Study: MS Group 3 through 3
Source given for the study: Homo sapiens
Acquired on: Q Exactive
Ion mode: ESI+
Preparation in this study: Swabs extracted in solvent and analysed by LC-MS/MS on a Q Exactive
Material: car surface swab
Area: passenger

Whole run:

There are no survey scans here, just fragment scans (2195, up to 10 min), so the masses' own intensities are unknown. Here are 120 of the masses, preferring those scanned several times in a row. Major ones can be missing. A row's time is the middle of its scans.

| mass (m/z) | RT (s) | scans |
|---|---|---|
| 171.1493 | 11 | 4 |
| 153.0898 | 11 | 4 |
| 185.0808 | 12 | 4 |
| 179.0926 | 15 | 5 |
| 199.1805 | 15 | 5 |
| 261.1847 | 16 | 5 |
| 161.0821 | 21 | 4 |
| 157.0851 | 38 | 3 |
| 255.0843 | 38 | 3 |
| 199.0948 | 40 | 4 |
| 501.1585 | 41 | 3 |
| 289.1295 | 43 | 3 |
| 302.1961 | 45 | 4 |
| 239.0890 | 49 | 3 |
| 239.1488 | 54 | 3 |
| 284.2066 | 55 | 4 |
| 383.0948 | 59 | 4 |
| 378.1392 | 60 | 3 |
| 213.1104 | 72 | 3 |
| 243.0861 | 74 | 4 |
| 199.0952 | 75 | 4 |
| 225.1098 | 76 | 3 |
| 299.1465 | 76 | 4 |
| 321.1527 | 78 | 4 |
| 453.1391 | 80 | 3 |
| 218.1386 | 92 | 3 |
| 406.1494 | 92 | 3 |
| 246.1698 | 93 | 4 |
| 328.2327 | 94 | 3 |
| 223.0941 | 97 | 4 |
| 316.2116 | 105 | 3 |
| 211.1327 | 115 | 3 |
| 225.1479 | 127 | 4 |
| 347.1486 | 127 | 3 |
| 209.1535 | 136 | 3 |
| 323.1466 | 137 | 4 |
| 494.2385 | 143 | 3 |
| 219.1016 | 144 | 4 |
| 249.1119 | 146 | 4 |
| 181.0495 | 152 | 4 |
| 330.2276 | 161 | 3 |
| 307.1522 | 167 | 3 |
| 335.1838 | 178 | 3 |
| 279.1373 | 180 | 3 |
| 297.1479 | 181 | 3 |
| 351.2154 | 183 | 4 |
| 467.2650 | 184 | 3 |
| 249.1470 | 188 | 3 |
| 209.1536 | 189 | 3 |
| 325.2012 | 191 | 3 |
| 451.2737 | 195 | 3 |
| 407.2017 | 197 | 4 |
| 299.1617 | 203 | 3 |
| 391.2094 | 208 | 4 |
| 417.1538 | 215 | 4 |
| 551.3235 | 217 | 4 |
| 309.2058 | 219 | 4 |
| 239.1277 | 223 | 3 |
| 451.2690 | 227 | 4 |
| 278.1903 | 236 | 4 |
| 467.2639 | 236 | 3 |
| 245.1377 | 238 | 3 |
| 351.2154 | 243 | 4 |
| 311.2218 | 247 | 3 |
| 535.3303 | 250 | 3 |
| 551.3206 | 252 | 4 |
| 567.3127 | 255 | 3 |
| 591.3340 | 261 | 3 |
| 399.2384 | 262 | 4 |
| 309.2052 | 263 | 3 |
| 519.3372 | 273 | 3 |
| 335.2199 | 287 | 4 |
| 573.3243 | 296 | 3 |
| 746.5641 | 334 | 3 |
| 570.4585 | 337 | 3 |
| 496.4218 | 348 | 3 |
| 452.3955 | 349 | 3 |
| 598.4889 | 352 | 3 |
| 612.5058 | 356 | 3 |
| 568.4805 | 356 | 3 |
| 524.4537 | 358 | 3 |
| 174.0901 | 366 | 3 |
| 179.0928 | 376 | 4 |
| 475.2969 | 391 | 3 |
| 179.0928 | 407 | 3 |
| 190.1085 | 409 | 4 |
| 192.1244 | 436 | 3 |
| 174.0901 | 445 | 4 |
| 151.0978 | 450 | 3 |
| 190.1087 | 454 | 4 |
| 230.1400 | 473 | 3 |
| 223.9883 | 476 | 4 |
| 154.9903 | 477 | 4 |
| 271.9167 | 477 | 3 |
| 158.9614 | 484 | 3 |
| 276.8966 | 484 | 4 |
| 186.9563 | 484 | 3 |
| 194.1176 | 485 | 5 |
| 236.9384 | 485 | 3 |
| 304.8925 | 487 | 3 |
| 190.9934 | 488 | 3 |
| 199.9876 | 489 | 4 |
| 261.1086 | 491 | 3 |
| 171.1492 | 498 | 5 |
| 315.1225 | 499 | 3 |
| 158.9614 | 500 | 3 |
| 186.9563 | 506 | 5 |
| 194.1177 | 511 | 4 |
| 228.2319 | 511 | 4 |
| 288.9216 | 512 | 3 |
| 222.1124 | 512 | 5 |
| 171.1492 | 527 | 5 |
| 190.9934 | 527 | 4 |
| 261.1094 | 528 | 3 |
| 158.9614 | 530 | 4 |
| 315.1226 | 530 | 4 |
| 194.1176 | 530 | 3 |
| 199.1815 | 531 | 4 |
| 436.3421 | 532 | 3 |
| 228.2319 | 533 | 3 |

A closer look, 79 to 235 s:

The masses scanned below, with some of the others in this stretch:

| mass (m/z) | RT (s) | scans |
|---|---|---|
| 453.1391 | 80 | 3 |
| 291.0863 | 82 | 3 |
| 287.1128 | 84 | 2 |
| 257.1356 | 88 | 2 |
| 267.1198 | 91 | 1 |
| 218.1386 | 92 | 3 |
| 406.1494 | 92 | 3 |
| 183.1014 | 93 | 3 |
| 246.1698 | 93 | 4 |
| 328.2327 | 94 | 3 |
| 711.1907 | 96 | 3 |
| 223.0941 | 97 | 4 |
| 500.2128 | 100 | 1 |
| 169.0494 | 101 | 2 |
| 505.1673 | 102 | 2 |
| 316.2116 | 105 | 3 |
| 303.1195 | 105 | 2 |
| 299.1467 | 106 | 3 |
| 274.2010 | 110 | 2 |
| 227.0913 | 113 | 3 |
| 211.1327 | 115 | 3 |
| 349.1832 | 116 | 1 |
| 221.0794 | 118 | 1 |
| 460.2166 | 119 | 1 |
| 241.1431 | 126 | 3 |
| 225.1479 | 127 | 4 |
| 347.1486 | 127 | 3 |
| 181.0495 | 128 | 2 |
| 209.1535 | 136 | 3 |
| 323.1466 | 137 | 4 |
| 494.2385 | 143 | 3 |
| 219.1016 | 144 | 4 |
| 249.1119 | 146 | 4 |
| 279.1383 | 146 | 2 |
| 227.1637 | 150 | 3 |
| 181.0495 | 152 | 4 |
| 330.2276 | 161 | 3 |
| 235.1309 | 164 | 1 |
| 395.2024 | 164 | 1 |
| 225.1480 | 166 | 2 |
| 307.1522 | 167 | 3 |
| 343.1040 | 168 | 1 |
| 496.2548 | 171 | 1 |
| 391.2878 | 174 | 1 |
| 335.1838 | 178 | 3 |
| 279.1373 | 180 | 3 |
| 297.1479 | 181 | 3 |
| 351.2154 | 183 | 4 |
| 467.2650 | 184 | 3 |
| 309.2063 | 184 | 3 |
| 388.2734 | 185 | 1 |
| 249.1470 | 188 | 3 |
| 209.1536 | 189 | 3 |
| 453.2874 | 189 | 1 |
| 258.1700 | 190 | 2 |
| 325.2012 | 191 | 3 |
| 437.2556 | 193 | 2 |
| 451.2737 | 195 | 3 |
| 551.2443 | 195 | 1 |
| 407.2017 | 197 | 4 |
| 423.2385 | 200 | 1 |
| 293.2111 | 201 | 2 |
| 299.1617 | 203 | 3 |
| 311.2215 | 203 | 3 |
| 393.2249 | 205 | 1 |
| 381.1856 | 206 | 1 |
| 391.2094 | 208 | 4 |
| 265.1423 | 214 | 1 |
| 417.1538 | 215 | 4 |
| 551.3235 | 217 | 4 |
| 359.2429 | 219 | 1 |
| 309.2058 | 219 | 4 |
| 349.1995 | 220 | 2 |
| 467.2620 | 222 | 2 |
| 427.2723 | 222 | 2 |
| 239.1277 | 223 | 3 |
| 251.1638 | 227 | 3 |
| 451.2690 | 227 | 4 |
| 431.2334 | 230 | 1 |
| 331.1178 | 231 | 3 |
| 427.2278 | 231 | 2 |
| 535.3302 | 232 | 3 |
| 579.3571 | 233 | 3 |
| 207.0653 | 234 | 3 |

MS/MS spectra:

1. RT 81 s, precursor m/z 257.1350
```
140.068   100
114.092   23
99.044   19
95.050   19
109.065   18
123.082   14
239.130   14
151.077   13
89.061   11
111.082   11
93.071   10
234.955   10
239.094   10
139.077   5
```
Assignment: Formula: undetermined. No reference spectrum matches.

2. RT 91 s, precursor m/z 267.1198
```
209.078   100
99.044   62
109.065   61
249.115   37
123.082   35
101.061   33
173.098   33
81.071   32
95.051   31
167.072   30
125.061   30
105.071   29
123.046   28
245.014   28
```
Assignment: Fragments with one fitting formula: 109.065 C7H9O+, 99.044 C5H7O2+. Formula: undetermined. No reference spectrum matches.

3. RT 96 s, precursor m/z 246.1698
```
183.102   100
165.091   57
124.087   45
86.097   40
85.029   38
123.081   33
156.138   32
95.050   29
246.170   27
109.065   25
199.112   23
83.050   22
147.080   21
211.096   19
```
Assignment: Tentative composition C12H24NO4+.

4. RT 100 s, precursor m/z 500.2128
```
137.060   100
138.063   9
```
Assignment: C23H34NO11+; most likely C23H30O11 as [M+NH4]+. No structure assigned. (p = 0.99).
Structure candidates for C23H30O11 [M+NH4]+, most likely first:
- Hovetrichoside A, COc1cc(C(CO)C(OC2OC(CO)C(O)C(O)C2O)c2ccc(O)c(OC)c2)ccc1O 0.12
- COc1cc(C(CO)C(O)c2ccc(OC3OC(CO)C(O)C(O)C3O)c(OC)c2)ccc1O 0.11
- not listed 0.77
Peak formulas, by exact mass:
- 137.060 C8H9O2+

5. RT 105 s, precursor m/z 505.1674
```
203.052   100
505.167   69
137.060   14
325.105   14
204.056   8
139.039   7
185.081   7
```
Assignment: Appears at about the same time as scan 4, and the two masses fit one molecule, C23H30O11, as [M+NH4]+ there and [M+Na]+ here. Formula C23H30O11, ion [M+Na]+. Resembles Hovetrichoside A (COc1cc(C(CO)C(OC2OC(CO)C(O)C(O)C2O)c2ccc(O)c(OC)c2)ccc1O) but not peak for peak; possibly an isomer.
Peak formulas, by exact mass:
- 137.060 C8H9O2+
- 203.052 C6H12NaO6+
- 325.105 C17H18NaO5+
- 505.167 C23H30NaO11+ (precursor)

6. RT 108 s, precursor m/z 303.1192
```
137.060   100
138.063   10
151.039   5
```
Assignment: Candidate ion formulas, none certain: C12H19N2O7+, score 0.40. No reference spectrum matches.

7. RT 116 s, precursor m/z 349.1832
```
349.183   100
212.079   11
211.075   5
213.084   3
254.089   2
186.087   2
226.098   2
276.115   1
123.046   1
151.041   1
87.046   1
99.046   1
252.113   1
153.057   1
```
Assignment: Tentative composition C14H30NaO8+. This ion alone may not settle the call.

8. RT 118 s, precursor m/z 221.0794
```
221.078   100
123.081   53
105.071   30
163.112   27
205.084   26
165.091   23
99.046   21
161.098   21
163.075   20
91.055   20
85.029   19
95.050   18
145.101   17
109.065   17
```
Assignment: C10H14NaO4+; most likely C10H14O4 as [M+Na]+. No structure assigned.

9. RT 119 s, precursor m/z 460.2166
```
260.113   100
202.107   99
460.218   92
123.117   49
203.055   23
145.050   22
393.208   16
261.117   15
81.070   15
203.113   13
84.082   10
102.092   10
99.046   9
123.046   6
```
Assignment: Tentative composition C21H34NO10+. (p = 0.58).
Structure candidates for C21H33NO10 [M+H]+, most likely first:
- CC1(C)CC(OC(=O)CCC(=O)O)CC(C)(C)N1CCOC(=O)CCC(=O)OCC(=O)O (in silico) 0.11
- not listed 0.89
Peak formulas, by exact mass:
- 81.070 C6H9+
- 102.092 C5H12NO+
- 123.117 C9H15+
- 145.050 C6H9O4+
- 202.107 C9H16NO4+
- 203.055 C8H11O6+
- 260.113 C11H18NO6+
- 460.218 C21H34NO10+ (precursor)

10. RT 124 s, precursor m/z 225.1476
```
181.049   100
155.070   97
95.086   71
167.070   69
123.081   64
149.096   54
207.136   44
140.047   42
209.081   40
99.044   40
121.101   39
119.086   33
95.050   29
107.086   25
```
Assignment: C13H21O3+; most likely C13H20O3 as [M+H]+. No structure assigned. (p = 0.96).
Peak formulas, by exact mass:
- 95.050 C6H7O+
- 95.086 C7H11+
- 99.044 C5H7O2+
- 107.086 C8H11+
- 119.086 C9H11+
- 140.047 C7H8O3+•
- 149.096 C10H13O+ (C3H8O2 lost)
- 155.070 C8H11O3+ (C5H10 lost)
- 167.070 C9H11O3+ (C4H10 lost)

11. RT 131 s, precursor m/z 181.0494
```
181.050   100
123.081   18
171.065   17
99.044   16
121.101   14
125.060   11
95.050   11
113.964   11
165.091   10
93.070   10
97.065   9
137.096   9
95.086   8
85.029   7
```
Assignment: Ion formula C9H9O4+; adduct and structure open.

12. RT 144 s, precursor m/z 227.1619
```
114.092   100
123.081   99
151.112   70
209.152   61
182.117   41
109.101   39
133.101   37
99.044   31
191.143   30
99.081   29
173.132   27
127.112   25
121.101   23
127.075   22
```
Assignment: Precursor loses H2O to 209.152. Formula: undetermined. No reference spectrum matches.

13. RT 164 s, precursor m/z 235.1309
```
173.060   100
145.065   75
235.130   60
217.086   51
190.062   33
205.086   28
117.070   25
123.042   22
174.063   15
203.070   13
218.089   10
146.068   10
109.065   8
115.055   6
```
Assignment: Fragments with one fitting formula: 109.065 C7H9O+. Formula: undetermined. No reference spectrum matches.

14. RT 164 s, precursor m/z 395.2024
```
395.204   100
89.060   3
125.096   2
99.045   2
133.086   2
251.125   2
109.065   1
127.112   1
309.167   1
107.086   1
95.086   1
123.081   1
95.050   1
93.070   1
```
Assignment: Tentatively Megastigm-5-en-4-one 9-glucoside, CC1=C(CCC(C)OC2OC(CO)C(O)C(O)C2O)C(C)(C)CCC1=O or a related isomer (C19H32O7, [M+Na]+). This ion alone may not settle the call. (p = 0.51).
Peak formulas, by exact mass:
- 89.060 C4H9O2+
- 93.070 C7H9+
- 95.050 C6H7O+
- 95.086 C7H11+
- 99.045 C5H7O2+
- 107.086 C8H11+
- 109.065 C7H9O+
- 127.112 C8H15O+
- 133.086 C6H13O3+
- 251.125 C12H20NaO4+
- 309.167 C15H26NaO5+ (C4H6O2 lost)
- 395.204 C19H32NaO7+ (precursor)

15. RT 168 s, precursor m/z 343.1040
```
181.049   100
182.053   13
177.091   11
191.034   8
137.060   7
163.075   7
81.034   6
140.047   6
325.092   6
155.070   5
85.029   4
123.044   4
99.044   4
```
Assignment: Tentative composition C15H19O9+. This scan alone may not settle the call. (p = 0.67).
Structure candidates for C15H20O10 [M+H-H2O]+, most likely first:
- COc1cc(C(=O)OCC2OC(O)C(O)C(O)C2O)cc(OC)c1O 0.27
- not listed 0.73
Peak formulas, by exact mass:
- 81.034 C5H5O+
- 85.029 C4H5O2+
- 99.044 C5H7O2+
- 123.044 C7H7O2+
- 137.060 C8H9O2+
- 155.070 C8H11O3+
- 163.075 C10H11O2+
- 177.091 C11H13O2+
- 181.049 C9H9O4+
- 191.034 C10H7O4+
- 325.092 C15H17O8+ (H2O lost)

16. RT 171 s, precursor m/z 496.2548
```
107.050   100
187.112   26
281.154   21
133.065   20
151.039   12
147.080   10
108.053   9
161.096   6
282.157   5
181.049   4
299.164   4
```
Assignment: Tentatively OCC1OC(OC(CCc2ccc(O)cc2)CC(O)CCc2ccc(O)cc2)C(O)C(O)C1O or a related isomer (C25H34O9, [M+NH4]+). (p = 0.52).
Peak formulas, by exact mass:
- 107.050 C7H7O+
- 133.065 C9H9O+
- 147.080 C10H11O+
- 151.039 C8H7O3+
- 161.096 C11H13O+
- 181.049 C9H9O4+
- 187.112 C13H15O+
- 299.164 C19H23O3+

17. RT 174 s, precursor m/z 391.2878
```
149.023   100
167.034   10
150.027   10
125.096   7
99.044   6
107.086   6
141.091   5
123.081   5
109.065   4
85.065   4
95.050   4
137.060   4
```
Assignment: Fragments with one fitting formula: 107.086 C8H11+, 99.044 C5H7O2+. Candidate ion formulas, none certain: C21H43O4S+, score 0.33. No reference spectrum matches.

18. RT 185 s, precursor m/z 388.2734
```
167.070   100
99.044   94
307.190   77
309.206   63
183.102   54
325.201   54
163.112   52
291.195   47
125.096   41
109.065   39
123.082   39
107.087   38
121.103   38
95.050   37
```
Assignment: Fragments with one fitting formula: 109.065 C7H9O+, 99.044 C5H7O2+, 95.050 C6H7O+. Formula: undetermined. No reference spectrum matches.

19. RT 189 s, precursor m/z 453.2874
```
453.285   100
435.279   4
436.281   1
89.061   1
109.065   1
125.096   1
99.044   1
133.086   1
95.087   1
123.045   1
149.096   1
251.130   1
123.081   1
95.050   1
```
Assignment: Precursor loses H2O to 435.279. Fragments with one fitting formula: 149.096 C10H13O+, 133.086 C6H13O3+, 123.045 C7H7O2+, 109.065 C7H9O+, 99.044 C5H7O2+, 95.050 C6H7O+. Often a marker: 133.086 (polyethylene glycol unit); isomers are possible. Formula: undetermined. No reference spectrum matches.

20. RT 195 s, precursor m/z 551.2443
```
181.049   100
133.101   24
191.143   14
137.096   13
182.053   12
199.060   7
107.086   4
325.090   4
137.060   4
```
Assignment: Fragments with one fitting formula: 137.096 C9H13O+, 133.101 C10H13+. Formula: undetermined. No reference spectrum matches.

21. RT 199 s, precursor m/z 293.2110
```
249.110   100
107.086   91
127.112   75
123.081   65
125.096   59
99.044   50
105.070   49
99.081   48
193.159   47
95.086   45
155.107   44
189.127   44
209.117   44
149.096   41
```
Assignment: Ion formula C18H29O3+; adduct and structure open. (p = 1.00).
Peak formulas, by exact mass:
- 95.086 C7H11+
- 99.044 C5H7O2+
- 99.081 C6H11O+
- 105.070 C8H9+
- 107.086 C8H11+
- 127.112 C8H15O+
- 149.096 C10H13O+
- 155.107 C9H15O2+
- 189.127 C13H17O+
- 193.159 C13H21O+
- 209.117 C12H17O3+ (C6H12 lost)

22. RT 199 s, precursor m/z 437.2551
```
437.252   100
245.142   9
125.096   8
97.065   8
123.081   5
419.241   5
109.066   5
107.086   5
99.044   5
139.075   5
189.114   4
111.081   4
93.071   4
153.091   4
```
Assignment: Fragments with one fitting formula: 111.081 C7H11O+, 107.086 C8H11+, 99.044 C5H7O2+, 97.065 C6H9O+. Formula: undetermined. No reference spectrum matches.

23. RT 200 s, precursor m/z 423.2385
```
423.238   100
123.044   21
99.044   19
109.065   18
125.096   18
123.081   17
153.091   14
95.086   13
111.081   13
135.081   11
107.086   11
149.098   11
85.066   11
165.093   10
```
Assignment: Candidate ion formulas, none certain: C23H35O7+, score 0.72; C24H31N4O3+, score 0.25. Top candidate: [M+H]+ of C23H34O7. If C23H35O7+: peaks explained: 153.091 C9H13O2+, 123.044 C7H7O2+, 111.081 C7H11O+, 109.065 C7H9O+, 107.086 C8H11+, 99.044 C5H7O2+, 95.086 C7H11+. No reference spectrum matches. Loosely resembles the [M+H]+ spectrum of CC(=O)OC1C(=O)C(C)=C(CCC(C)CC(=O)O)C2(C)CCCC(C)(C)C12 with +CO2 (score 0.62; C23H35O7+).

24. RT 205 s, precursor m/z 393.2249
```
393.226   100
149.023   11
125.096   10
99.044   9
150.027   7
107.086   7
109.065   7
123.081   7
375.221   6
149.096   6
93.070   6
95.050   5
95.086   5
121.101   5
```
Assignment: Tentative composition C22H33O6+. This scan alone may not settle the call. (p = 0.76).
Structure candidates for C22H32O6 [M+H]+, most likely first:
- Akaeolide, CCCC1C(=O)C2CCC3(C)CC(C)C(O3)C(O)C=C(C)C(=O)CC1OC2=O 0.10
- Mangromicin B, CCCC1C(O)=C2CCC3(C)CC(C)C(O3)C(O)C=C(C)C(=O)CC1OC2=O 0.03
- not listed 0.87
Peak formulas, by exact mass:
- 93.070 C7H9+
- 95.050 C6H7O+
- 95.086 C7H11+
- 99.044 C5H7O2+
- 107.086 C8H11+
- 109.065 C7H9O+
- 149.023 C8H5O3+
- 149.096 C10H13O+
- 393.226 C22H33O6+ (precursor)

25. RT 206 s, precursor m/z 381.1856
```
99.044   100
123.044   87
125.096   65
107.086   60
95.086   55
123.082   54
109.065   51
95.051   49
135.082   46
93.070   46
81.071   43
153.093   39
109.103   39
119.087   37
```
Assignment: Fragments with one fitting formula: 109.065 C7H9O+, 107.086 C8H11+, 99.044 C5H7O2+, 95.086 C7H11+, 93.070 C7H9+, 81.071 C6H9+. Formula: undetermined. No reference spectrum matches.

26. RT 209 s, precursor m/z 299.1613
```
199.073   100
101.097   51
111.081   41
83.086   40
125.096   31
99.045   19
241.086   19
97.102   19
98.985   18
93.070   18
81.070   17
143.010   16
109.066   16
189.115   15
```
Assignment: Tentatively Bis(2-butoxyethyl) hydrogen phosphate, CCCCOCCOP(=O)(O)OCCOCCCC (C12H27O6P, [M+H]+). (p = 0.58).
Structure candidates for C12H27O6P [M+H]+, most likely first:
- Bis(2-butoxyethyl) hydrogen phosphate, CCCCOCCOP(=O)(O)OCCOCCCC 0.58
- not listed 0.42
Peak formulas, by exact mass:
- 81.070 C6H9+
- 83.086 C6H11+
- 93.070 C7H9+
- 97.102 C7H13+
- 98.985 H4O4P+
- 99.045 C5H7O2+
- 101.097 C6H13O+
- 111.081 C7H11O+
- 143.010 C2H8O5P+
- 199.073 C6H16O5P+

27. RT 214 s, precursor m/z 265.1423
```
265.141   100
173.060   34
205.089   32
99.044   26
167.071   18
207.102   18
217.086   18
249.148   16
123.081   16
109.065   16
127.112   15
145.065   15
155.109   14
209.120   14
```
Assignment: Fragments with one fitting formula: 167.071 C9H11O3+, 127.112 C8H15O+, 109.065 C7H9O+, 99.044 C5H7O2+. Formula: undetermined. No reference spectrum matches.

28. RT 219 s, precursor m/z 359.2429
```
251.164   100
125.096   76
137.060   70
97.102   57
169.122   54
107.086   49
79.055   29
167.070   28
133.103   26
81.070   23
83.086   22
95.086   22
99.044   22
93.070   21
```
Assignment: Tentative composition C19H35O6+. This spectrum alone may not be enough to confirm it. (p = 0.50).
Peak formulas, by exact mass:
- 79.055 C6H7+
- 81.070 C6H9+
- 83.086 C6H11+
- 93.070 C7H9+
- 95.086 C7H11+
- 97.102 C7H13+
- 99.044 C5H7O2+
- 107.086 C8H11+
- 137.060 C8H9O2+
- 167.070 C9H11O3+
- 169.122 C10H17O2+

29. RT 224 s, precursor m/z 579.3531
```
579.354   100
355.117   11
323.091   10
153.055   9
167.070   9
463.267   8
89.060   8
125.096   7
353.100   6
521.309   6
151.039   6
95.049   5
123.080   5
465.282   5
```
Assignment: Fragments with one fitting formula: 95.049 C6H7O+, 89.060 C4H9O2+. Often a marker: 89.060 (polyethylene glycol unit); isomers are possible. Formula: undetermined. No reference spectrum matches.

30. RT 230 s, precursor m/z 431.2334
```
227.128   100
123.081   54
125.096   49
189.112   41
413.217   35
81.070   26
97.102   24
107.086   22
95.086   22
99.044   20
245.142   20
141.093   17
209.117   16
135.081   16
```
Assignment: Fragments with one fitting formula: 107.086 C8H11+, 99.044 C5H7O2+, 97.102 C7H13+, 95.086 C7H11+, 81.070 C6H9+. Formula: undetermined. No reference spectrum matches.

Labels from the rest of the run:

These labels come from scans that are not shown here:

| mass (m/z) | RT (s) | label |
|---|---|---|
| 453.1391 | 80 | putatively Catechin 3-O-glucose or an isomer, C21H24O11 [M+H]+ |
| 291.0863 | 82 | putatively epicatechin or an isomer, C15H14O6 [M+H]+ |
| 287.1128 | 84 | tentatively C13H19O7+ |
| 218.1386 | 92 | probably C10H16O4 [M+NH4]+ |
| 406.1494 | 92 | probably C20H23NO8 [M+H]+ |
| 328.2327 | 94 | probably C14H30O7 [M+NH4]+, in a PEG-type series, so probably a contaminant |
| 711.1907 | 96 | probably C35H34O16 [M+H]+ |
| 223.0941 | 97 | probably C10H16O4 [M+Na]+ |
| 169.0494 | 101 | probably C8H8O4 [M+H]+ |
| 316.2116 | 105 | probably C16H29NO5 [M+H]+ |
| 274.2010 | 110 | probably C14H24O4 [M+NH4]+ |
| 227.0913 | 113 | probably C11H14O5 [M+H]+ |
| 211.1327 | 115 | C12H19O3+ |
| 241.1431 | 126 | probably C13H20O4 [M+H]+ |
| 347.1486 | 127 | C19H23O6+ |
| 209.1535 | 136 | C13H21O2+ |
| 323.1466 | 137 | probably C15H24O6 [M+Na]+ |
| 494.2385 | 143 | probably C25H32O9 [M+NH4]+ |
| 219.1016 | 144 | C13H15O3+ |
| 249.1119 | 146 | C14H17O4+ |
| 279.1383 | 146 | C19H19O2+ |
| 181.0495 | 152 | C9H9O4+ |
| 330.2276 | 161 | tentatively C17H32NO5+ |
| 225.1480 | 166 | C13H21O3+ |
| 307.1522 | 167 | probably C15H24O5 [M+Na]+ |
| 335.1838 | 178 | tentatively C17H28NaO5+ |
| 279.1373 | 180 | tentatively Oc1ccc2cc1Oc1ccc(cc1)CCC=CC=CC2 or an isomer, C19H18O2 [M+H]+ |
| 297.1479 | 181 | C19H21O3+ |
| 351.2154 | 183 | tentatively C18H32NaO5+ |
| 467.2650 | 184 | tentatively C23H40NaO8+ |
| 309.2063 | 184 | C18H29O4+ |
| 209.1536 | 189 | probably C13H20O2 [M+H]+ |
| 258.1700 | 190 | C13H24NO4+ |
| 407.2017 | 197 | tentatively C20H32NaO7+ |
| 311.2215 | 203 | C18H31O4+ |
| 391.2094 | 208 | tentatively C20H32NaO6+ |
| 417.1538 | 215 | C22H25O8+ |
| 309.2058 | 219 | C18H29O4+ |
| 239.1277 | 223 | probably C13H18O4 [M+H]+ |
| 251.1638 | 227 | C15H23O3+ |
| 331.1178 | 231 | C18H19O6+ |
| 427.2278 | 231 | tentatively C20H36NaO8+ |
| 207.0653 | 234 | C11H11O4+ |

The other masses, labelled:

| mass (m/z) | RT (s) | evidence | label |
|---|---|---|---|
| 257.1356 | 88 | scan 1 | no label |
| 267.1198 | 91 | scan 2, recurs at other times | no label (perhaps background, or a peak's tail) |
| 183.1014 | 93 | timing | probably [M+H-H2O]+ of the molecule that gives 218.1386 (C10H16O4) |
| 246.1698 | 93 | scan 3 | tentatively C12H24NO4+ |
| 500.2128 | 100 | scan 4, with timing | probably [M+NH4]+ of the molecule that gives 505.1673 (tentatively Hovetrichoside A or an isomer) |
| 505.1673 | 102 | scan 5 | tentatively Hovetrichoside A or an isomer, C23H30O11 [M+Na]+ |
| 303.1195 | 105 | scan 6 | no label |
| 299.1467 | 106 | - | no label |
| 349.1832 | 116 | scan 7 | tentatively C14H30NaO8+ |
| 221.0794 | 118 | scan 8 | probably C10H14O4 [M+Na]+ |
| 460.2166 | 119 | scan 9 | tentatively C21H34NO10+ |
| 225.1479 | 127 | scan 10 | probably C13H20O3 [M+H]+ |
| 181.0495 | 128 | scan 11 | probably C9H9O4+ |
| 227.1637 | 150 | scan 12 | no label |
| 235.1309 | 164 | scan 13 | no label |
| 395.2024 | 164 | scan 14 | tentatively Megastigm-5-en-4-one 9-glucoside or an isomer, C19H32O7 [M+Na]+ |
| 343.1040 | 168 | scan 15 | tentatively C15H19O9+ |
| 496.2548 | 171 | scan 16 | tentatively OCC1OC(OC(CCc2ccc(O)cc2)CC(O)CCc2ccc(O)cc2)C(O)C(O)C1O or an isomer, C25H34O9 [M+NH4]+ |
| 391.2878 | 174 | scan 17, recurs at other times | no label (perhaps background, or a peak's tail) |
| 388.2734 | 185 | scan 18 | no label |
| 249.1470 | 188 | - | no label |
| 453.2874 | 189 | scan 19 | no label |
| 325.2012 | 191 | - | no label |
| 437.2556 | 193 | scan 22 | no label |
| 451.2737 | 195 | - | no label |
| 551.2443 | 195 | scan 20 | no label |
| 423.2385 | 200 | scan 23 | no label |
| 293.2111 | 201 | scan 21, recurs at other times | C18H29O3+ (perhaps background, or a peak's tail) |
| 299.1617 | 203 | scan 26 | tentatively Bis(2-butoxyethyl) hydrogen phosphate, C12H27O6P [M+H]+, usually a lab contaminant |
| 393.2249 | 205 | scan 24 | tentatively C22H33O6+ |
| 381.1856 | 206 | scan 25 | no label |
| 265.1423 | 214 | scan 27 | no label |
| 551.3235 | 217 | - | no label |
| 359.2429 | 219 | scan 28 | tentatively C19H35O6+ |
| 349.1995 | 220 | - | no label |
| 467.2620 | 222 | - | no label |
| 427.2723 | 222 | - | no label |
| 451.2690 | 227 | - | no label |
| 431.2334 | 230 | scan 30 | no label |
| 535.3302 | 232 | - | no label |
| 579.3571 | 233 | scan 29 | no label |

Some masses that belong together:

- At 92 s, 2 masses probably come from one molecule, C10H16O4: 218.1386 [M+NH4]+ and 183.1014 [M+H-H2O]+.
- At 102 s, 2 masses probably come from one molecule, tentatively Hovetrichoside A or an isomer (C23H30O11): 505.1673 [M+Na]+ and 500.2128 [M+NH4]+.